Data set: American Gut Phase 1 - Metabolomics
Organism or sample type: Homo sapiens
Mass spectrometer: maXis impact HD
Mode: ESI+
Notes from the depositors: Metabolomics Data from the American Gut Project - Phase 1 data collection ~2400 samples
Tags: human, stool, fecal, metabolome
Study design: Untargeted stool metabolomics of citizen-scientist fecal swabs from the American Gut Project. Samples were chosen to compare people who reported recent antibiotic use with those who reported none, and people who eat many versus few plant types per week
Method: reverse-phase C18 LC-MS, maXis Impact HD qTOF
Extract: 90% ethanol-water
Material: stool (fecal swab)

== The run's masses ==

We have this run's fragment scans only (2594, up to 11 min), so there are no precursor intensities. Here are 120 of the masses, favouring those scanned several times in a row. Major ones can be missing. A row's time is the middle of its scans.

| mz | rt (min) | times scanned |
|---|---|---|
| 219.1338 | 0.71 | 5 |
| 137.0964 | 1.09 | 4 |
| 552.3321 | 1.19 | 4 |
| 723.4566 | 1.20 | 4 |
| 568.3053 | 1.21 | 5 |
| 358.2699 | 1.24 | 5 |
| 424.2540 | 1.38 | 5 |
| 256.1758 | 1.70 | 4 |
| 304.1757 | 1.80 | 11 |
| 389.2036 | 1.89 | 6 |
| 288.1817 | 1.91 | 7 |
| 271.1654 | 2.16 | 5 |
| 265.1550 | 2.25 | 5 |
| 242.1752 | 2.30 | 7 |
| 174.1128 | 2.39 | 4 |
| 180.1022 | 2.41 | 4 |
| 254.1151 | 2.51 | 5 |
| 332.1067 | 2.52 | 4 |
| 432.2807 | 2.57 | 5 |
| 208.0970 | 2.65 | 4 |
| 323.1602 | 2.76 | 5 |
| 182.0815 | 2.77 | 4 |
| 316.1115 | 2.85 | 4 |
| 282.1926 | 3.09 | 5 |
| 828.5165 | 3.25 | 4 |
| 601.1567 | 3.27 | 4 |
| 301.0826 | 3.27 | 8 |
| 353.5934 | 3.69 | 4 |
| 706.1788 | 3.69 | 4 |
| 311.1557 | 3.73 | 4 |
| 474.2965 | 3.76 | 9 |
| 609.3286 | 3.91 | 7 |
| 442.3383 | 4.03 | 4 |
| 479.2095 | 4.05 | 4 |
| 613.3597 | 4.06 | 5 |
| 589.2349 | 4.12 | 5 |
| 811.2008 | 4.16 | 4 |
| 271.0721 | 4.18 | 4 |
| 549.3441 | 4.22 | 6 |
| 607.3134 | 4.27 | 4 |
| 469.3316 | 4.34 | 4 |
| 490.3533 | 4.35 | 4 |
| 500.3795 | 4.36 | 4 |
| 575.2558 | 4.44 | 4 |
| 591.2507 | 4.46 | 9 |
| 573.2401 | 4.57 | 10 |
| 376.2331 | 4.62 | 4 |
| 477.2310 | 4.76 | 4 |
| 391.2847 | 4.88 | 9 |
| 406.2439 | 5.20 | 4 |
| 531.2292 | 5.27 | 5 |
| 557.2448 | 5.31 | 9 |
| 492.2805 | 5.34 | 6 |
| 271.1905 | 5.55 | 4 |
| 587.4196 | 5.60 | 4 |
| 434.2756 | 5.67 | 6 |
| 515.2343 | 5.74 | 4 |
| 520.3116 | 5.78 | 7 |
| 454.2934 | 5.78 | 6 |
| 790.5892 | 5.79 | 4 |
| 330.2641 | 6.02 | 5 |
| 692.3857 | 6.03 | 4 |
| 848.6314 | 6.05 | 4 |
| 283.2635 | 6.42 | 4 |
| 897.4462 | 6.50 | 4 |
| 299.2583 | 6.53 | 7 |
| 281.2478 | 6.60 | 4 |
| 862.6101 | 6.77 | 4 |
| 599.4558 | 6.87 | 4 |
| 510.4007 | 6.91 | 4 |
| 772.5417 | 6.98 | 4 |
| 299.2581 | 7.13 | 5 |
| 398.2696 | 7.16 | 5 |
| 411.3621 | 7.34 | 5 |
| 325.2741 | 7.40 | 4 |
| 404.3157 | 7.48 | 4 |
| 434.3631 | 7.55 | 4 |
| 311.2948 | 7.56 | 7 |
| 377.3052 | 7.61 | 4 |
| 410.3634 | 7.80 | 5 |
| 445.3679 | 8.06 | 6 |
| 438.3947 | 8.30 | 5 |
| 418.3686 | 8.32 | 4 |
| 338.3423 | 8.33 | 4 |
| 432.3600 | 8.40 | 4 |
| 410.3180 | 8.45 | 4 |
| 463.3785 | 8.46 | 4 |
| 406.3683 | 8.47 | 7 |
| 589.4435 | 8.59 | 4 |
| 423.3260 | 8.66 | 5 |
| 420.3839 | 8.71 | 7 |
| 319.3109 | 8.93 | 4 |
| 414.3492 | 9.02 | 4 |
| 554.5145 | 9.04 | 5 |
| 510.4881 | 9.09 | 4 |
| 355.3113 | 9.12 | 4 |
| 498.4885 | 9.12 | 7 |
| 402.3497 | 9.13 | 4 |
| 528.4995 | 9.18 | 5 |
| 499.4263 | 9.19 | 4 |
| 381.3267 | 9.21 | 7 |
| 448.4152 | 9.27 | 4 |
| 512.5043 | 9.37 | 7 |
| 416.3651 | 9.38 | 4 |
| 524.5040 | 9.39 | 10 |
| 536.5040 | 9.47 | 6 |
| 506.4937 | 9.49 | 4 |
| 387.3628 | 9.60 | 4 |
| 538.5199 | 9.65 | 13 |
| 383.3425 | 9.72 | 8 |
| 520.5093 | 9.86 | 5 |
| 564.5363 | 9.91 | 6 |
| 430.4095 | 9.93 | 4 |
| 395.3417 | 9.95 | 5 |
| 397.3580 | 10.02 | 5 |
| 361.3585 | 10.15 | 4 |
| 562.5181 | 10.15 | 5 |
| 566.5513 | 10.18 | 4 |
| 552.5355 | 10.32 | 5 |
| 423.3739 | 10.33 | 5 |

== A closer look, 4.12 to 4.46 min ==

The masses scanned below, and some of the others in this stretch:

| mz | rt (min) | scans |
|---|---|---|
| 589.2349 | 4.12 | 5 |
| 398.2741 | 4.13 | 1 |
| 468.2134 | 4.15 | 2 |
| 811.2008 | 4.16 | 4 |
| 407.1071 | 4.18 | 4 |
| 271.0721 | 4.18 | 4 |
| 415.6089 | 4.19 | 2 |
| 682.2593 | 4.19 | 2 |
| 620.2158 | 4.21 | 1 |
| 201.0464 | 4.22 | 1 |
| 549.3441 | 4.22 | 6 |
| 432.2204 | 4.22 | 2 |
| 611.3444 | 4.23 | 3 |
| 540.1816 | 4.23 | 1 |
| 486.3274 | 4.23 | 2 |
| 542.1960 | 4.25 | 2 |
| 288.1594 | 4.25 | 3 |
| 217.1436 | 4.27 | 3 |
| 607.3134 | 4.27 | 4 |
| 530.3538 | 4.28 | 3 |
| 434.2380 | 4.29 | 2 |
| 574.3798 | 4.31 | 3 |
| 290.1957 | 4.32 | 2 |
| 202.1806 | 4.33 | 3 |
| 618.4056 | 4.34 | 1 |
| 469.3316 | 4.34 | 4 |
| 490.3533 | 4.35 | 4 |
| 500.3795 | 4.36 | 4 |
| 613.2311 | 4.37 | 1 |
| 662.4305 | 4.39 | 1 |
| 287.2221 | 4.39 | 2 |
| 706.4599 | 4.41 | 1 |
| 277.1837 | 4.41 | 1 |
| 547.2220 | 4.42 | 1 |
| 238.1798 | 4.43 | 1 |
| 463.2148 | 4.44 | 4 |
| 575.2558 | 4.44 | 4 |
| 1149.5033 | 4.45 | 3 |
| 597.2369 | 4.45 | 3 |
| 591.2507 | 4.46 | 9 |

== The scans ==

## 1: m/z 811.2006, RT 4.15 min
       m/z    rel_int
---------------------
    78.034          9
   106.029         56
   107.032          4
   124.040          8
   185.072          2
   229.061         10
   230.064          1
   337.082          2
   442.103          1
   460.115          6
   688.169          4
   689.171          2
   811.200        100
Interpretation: [M+H]+ of C42H30N6O12, probably inositol hexanicotinate, O=C(OC1C(OC(=O)c2cccnc2)C(OC(=O)c2cccnc2)C(OC(=O)c2cccnc2)C(OC(=O)c2cccnc2)C1OC(=O)c1cccnc1)c1cccnc1. Confidence 0.81. Class: Carboxylic acids and derivatives.
Chance of each structure for C42H30N6O12 [M+H]+: inositol hexanicotinate, O=C(OC1C(OC(=O)c2cccnc2)C(OC(=O)c2cccnc2)C(OC(=O)c2cccnc2)C(OC(=O)c2cccnc2)C1OC(=O)c1cccnc1)c1cccnc1 0.81 | none of these 0.19
Annotated peaks: 78.034 C5H4N+ | 106.029 C6H4NO+ | 124.040 C6H6NO2+ | 229.061 C12H9N2O3+ | 460.115 C24H18N3O7+ | 688.169 C36H26N5O10+ | 811.200 C42H31N6O12+ precursor

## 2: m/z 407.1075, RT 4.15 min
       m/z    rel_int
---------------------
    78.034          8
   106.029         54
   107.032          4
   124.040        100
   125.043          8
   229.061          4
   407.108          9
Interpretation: Candidate ion formulas, none certain: C18H19N2O9+ 0.09. Small ions: 124.040 C6H6NO2+, 78.034 C5H4N+.

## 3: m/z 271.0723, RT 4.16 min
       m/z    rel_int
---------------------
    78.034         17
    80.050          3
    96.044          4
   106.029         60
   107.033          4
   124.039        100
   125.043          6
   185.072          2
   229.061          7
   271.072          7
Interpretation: Candidate ion formulas, none certain: C14H11N2O4+ 0.27; C9H16N2NaO4S+ 0.08. Small ions: 124.039 C6H6NO2+, 78.034 C5H4N+.

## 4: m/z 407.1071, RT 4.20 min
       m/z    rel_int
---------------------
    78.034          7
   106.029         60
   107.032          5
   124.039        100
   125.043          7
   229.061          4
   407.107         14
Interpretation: Candidate ion formulas, none certain: C22H19N2O4S+ 0.20. Small ions: 124.039 C6H6NO2+, 78.034 C5H4N+.

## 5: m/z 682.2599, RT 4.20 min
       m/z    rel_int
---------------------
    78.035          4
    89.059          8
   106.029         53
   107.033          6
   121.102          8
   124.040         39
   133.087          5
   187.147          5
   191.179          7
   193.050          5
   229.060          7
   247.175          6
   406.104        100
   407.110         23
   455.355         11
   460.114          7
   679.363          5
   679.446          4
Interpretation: Small ions: 133.087 C6H13O3+, 124.040 C6H6NO2+, 89.059 C4H9O2+.

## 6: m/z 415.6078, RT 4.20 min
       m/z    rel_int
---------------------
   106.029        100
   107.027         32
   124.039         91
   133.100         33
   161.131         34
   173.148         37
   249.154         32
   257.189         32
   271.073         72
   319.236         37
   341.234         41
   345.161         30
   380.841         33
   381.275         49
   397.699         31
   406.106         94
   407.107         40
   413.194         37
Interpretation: No confident match or formula.

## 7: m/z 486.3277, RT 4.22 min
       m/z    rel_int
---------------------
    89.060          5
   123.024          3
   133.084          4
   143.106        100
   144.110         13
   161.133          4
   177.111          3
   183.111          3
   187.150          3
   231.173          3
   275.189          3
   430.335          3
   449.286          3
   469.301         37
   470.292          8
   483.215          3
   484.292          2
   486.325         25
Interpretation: Best ion formula, uncertain: C22H48NO10+. Another ion of the same compound would help confirm this. Confidence 0.88.
Annotated peaks: 89.060 C4H9O2+ | 143.106 C8H15O2+ | 469.301 C22H45O10+ (NH3 lost) | 486.325 C22H48NO10+ precursor

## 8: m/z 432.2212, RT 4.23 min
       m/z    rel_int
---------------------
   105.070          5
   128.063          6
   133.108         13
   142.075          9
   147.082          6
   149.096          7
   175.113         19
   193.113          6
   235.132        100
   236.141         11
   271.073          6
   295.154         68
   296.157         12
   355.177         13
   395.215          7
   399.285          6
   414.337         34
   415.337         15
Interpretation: Best ion formula, uncertain: C20H34NO9+. This scan alone may not settle the call. Confidence 0.82.
Annotated peaks: 105.070 C8H9+ | 149.096 C10H13O+ | 175.113 C12H15O+ | 235.132 C14H19O3+ | 236.141 C14H20O3+• | 295.154 C16H23O5+

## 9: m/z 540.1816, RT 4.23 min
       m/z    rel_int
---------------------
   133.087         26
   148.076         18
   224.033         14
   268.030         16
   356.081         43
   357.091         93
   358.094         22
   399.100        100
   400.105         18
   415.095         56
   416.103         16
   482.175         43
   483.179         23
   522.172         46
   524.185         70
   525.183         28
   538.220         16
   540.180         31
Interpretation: Precursor loses H2O to 522.172.

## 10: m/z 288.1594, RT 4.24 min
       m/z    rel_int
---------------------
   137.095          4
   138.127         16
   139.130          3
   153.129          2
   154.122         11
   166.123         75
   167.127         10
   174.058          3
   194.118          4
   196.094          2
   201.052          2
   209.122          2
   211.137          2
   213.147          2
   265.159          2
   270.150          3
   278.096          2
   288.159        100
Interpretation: C17H22NO3+; most likely C17H21NO3 as [M+H]+. No structure assigned. This scan alone may not settle the call. Confidence 0.80.
Annotated peaks: 138.127 C9H16N+ | 154.122 C9H16NO+ | 166.123 C10H16NO+ | 194.118 C11H16NO2+ (C6H6O lost) | 270.150 C17H20NO2+ (H2O lost) | 288.159 C17H22NO3+ precursor

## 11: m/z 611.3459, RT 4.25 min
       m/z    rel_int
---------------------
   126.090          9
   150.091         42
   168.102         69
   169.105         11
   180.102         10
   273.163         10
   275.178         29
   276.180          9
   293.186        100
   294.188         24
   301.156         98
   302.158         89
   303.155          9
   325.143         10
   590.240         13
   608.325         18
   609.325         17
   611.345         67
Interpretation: C33H47N4O7+; most likely C33H46N4O7 as [M+H]+. No structure assigned. This scan alone may not settle the call. Confidence 0.73.
Annotated peaks: 150.091 C9H12NO+ | 168.102 C9H14NO2+ | 180.102 C10H14NO2+ | 273.163 C21H21+ | 293.186 C16H25N2O3+ | 301.156 C17H21N2O3+ | 302.158 C12H22N4O5+• | 303.155 C13H23N2O6+ | 325.143 C20H21O4+ | 611.345 C33H47N4O7+ precursor

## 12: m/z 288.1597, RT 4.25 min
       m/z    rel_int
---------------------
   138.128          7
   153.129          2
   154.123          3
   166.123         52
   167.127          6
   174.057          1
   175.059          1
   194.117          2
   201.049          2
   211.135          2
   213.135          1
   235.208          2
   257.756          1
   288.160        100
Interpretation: C17H22NO3+; most likely C17H21NO3 as [M+H]+. No structure assigned. This scan alone may not settle the call. Confidence 0.80.
Annotated peaks: 138.128 C9H16N+ | 154.123 C9H16NO+ | 166.123 C10H16NO+ | 194.117 C11H16NO2+ (C6H6O lost) | 288.160 C17H22NO3+ precursor

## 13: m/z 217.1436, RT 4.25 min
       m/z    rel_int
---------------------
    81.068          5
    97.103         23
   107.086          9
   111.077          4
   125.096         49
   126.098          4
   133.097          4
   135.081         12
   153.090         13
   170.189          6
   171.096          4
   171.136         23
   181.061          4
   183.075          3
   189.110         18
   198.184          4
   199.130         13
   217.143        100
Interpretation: C11H21O4+; most likely C11H20O4 as [M+H]+. No structure assigned. This scan alone may not settle the call. Confidence 0.78.
Chance of each structure for C11H20O4 [M+H]+: azelaic acid monoethyl ester, CCOC(=O)CCCCCCCC(=O)O 0.36 | Dimethyl azelate, COC(=O)CCCCCCCC(=O)OC 0.05 | none of these 0.59
Annotated peaks: 107.086 C8H11+ | 125.096 C8H13O+ (C3H8O3 lost) | 135.081 C9H11O+ | 153.090 C9H13O2+ | 217.143 C11H21O4+ precursor

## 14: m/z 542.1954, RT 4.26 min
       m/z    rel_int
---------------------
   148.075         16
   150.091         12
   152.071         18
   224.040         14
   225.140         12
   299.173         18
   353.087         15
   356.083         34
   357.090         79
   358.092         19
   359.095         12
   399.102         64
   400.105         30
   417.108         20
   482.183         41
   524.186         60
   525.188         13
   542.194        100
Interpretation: C25H26F2N7O5+ fits the precursor's mass; [M+H]+ of C25H25F2N7O5. Structure not assigned.
Annotated peaks: 224.040 C10H6F2N2O2+• | 357.090 C18H14FN2O5+ | 399.102 C18H13F2N6O3+ | 417.108 C21H15N5O5+• | 482.183 C24H25FN5O5+ (CHFN2 lost) | 524.186 C25H24F2N7O4+ (H2O lost) | 542.194 C25H26F2N7O5+ precursor

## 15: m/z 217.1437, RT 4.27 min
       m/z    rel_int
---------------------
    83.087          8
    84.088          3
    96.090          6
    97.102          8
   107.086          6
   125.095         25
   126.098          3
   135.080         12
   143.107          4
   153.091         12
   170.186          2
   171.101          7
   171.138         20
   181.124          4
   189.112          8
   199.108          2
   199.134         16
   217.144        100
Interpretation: Tentatively azelaic acid monoethyl ester, CCOC(=O)CCCCCCCC(=O)O (C11H20O4, [M+H]+). Confidence 0.51.
Chance of each structure for C11H20O4 [M+H]+: azelaic acid monoethyl ester, CCOC(=O)CCCCCCCC(=O)O 0.51 | Undecanedioic acid, O=C(O)CCCCCCCCCC(=O)O 0.03 | none of these 0.46
Annotated peaks: 97.102 C7H13+ | 107.086 C8H11+ | 125.095 C8H13O+ (C3H8O3 lost) | 135.080 C9H11O+ | 143.107 C8H15O2+ (C3H6O2 lost) | 153.091 C9H13O2+ | 171.101 C9H15O3+ (C2H6O lost) | 171.138 C10H19O2+ (CH2O2 lost) | 189.112 C9H17O4+ (C2H4 lost) | 199.134 C11H19O3+ (H2O lost) | 217.144 C11H21O4+ precursor

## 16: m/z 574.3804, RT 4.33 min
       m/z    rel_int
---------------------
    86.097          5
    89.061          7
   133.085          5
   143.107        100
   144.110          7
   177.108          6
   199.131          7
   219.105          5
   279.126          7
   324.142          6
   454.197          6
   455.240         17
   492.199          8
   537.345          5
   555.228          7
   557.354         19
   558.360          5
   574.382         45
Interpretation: Best ion formula, uncertain: C26H56NO12+. Confidence 0.57.
Annotated peaks: 86.097 C5H12N+ | 89.061 C4H9O2+ | 143.107 C8H15O2+ | 557.354 C26H53O12+ (NH3 lost) | 574.382 C26H56NO12+ precursor

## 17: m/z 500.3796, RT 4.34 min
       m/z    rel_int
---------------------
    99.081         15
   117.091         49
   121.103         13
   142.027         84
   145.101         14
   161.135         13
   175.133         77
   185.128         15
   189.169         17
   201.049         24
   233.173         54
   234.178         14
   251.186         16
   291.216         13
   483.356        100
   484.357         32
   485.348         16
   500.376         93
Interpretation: Small ions: 145.101 C11H13+, 117.091 C6H13O2+, 99.081 C6H11O+.

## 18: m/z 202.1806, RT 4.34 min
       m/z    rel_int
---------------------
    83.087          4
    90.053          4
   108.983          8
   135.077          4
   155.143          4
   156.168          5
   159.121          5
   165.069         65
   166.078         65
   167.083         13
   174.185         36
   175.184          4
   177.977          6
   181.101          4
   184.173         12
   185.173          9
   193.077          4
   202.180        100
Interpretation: Best ion formula, uncertain: C11H24NO2+. This scan alone may not settle the call.

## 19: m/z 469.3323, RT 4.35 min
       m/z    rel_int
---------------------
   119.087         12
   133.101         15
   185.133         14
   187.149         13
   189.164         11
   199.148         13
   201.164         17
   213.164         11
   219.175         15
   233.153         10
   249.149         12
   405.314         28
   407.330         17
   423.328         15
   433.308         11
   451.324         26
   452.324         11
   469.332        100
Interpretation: Composition C30H45O4+; not identified further.

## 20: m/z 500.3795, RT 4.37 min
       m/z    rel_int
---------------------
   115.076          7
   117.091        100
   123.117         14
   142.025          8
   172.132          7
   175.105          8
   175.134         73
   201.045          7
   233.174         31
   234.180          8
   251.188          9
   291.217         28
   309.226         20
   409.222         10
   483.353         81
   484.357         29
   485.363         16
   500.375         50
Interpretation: [M+NH4]+ of C24H50O9; probably PPG (8), CC(O)COC(C)COC(C)COC(C)COC(C)COC(C)COC(C)COC(C)CO or a near isomer. Confidence 0.89. Class: Organooxygen compounds.
Chance of each structure for C24H50O9 [M+NH4]+: PPG (8), CC(O)COC(C)COC(C)COC(C)COC(C)COC(C)COC(C)COC(C)CO 0.44 | CC(O)COC(C)COC(C)COC(C)COCC(C)OCC(C)OCC(C)OCC(C)O 0.08 | OCCCOCCCOCCCOCCCOCCCOCCCOCCCOCCCO 0.04 | none of these 0.44
Annotated peaks: 115.076 C6H11O2+ | 117.091 C6H13O2+ | 123.117 C9H15+ | 175.134 C9H19O3+ | 233.174 C12H25O4+ | 483.353 C24H51O9+ (NH3 lost) | 500.375 C24H54NO9+ precursor

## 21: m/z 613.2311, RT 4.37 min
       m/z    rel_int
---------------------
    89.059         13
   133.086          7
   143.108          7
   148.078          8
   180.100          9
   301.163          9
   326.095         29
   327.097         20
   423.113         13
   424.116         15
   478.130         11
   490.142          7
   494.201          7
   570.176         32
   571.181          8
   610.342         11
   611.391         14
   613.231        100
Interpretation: Best ion formula, uncertain: C33H35FN2NaO7+. Another ion of the same compound would help confirm this. Confidence 0.73.
Annotated peaks: 148.078 C6H11FNO2+ | 180.100 C8H15NNaO2+ | 301.163 C13H26NaO6+ | 423.113 C24H17FN2NaO3+ | 478.130 C26H21FNO7+ | 494.201 C31H27FN2O3+• | 613.231 C33H35FN2NaO7+ precursor

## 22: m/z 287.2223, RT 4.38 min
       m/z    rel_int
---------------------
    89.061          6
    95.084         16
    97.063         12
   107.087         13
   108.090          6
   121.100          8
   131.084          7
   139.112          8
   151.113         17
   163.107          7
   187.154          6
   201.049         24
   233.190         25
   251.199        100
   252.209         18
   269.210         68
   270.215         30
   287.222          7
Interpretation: Composition C16H31O4+; not identified further.

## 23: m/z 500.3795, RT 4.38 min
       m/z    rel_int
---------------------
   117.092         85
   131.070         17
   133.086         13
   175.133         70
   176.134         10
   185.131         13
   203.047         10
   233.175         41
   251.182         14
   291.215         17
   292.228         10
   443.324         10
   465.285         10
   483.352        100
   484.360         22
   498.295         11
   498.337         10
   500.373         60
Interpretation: Precursor loses NH3 to 483.352. Small ions: 133.086 C6H13O3+, 131.070 C6H11O3+, 117.092 C6H13O2+.

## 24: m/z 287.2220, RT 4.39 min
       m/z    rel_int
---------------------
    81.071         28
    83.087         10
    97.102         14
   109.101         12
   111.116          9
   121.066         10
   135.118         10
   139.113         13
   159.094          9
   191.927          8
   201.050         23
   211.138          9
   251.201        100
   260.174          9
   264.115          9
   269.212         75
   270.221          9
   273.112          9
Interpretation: Composition C16H31O4+; not identified further. Confidence 1.00.
Annotated peaks: 97.102 C7H13+ | 109.101 C8H13+ | 111.116 C8H15+ | 121.066 C8H9O+ | 135.118 C10H15+ | 251.201 C16H27O2+ (2 H2O lost) | 269.212 C16H29O3+ (H2O lost)

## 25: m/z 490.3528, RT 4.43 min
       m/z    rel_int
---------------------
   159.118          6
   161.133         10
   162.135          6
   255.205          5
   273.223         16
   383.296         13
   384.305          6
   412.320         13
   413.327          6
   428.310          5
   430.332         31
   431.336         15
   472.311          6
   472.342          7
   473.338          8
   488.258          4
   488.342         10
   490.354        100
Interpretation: C29H48NO5+; most likely C29H47NO5 as [M+H]+. No structure assigned. Confidence 0.87. Class: Steroids and steroid derivatives.
Chance of each structure for C29H47NO5 [M+H]+: CC(=O)OC1CC(CO)CNC12OC1CC3C4CCC5CC(O)CCC5(C)C4CCC3(C)C1C2C (in silico) 0.15 | CC(=O)OC1CCC2(C)C(CCC3C2CCC2(C)C3CC3OC4(NCC(CO)CC4O)C(C)C32)C1 (in silico) 0.03 | none of these 0.82
Annotated peaks: 161.133 C12H17+ | 273.223 C19H29O+ | 383.296 C26H39O2+ | 413.327 C24H45O5+ (C5H3N lost) | 430.332 C27H44NO3+ (C2H4O2 lost) | 472.342 C29H46NO4+ (H2O lost) | 490.354 C29H48NO5+ precursor

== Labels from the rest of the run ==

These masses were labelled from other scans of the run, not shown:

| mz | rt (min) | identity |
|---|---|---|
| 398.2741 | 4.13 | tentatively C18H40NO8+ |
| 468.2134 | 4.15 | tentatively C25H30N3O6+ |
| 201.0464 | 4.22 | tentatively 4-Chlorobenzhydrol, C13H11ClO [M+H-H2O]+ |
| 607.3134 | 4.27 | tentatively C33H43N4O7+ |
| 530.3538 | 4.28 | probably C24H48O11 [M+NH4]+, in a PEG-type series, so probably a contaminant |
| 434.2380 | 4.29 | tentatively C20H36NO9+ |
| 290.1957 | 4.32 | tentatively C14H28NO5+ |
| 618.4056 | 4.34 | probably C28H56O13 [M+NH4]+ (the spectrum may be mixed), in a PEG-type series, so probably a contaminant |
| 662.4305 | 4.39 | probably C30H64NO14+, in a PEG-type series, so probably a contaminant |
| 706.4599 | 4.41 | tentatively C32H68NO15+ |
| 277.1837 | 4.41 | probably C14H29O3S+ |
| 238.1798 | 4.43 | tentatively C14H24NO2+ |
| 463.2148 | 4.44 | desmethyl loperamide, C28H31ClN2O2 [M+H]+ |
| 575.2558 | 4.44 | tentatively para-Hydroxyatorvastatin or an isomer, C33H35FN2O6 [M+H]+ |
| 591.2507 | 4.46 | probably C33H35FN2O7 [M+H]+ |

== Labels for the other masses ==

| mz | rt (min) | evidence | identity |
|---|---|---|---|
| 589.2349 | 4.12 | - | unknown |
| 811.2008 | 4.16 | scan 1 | likely inositol hexanicotinate, C42H30N6O12 [M+H]+ |
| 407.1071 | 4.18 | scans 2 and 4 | unknown |
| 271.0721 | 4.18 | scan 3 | unknown |
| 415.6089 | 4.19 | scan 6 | unknown |
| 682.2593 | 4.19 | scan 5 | unknown |
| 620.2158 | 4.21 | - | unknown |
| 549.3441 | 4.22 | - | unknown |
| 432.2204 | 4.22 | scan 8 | tentatively C20H34NO9+ |
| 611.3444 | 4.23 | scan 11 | probably C33H46N4O7 [M+H]+ |
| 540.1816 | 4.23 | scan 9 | unknown |
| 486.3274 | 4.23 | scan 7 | tentatively C22H48NO10+, in a PEG-type series, so probably a contaminant |
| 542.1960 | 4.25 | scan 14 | probably C25H25F2N7O5 [M+H]+ |
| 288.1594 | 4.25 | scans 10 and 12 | probably C17H21NO3 [M+H]+ |
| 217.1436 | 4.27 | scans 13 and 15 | tentatively azelaic acid monoethyl ester, C11H20O4 [M+H]+ |
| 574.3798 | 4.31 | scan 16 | tentatively C26H56NO12+, in a PEG-type series, so probably a contaminant |
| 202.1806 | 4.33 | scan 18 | tentatively C11H24NO2+ |
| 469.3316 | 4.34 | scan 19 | probably C30H45O4+ |
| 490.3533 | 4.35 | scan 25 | probably C29H47NO5 [M+H]+ |
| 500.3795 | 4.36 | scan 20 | likely PPG (8) or an isomer, C24H50O9 [M+NH4]+, usually a lab contaminant |
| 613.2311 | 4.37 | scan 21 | tentatively C33H35FN2NaO7+ |
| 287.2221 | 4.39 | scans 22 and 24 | probably C16H31O4+ |
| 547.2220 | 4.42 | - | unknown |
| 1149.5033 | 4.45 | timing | probably [2M+H]+ of the molecule that gives 575.2558 (tentatively para-Hydroxyatorvastatin or an isomer) |
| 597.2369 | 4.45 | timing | probably [M+Na]+ of the molecule that gives 575.2558 (tentatively para-Hydroxyatorvastatin or an isomer) |

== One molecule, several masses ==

- At 4.44 min, 3 masses probably come from one molecule, tentatively para-Hydroxyatorvastatin or an isomer (C33H35FN2O6): 575.2558 [M+H]+, 597.2369 [M+Na]+ and 1149.5033 [2M+H]+.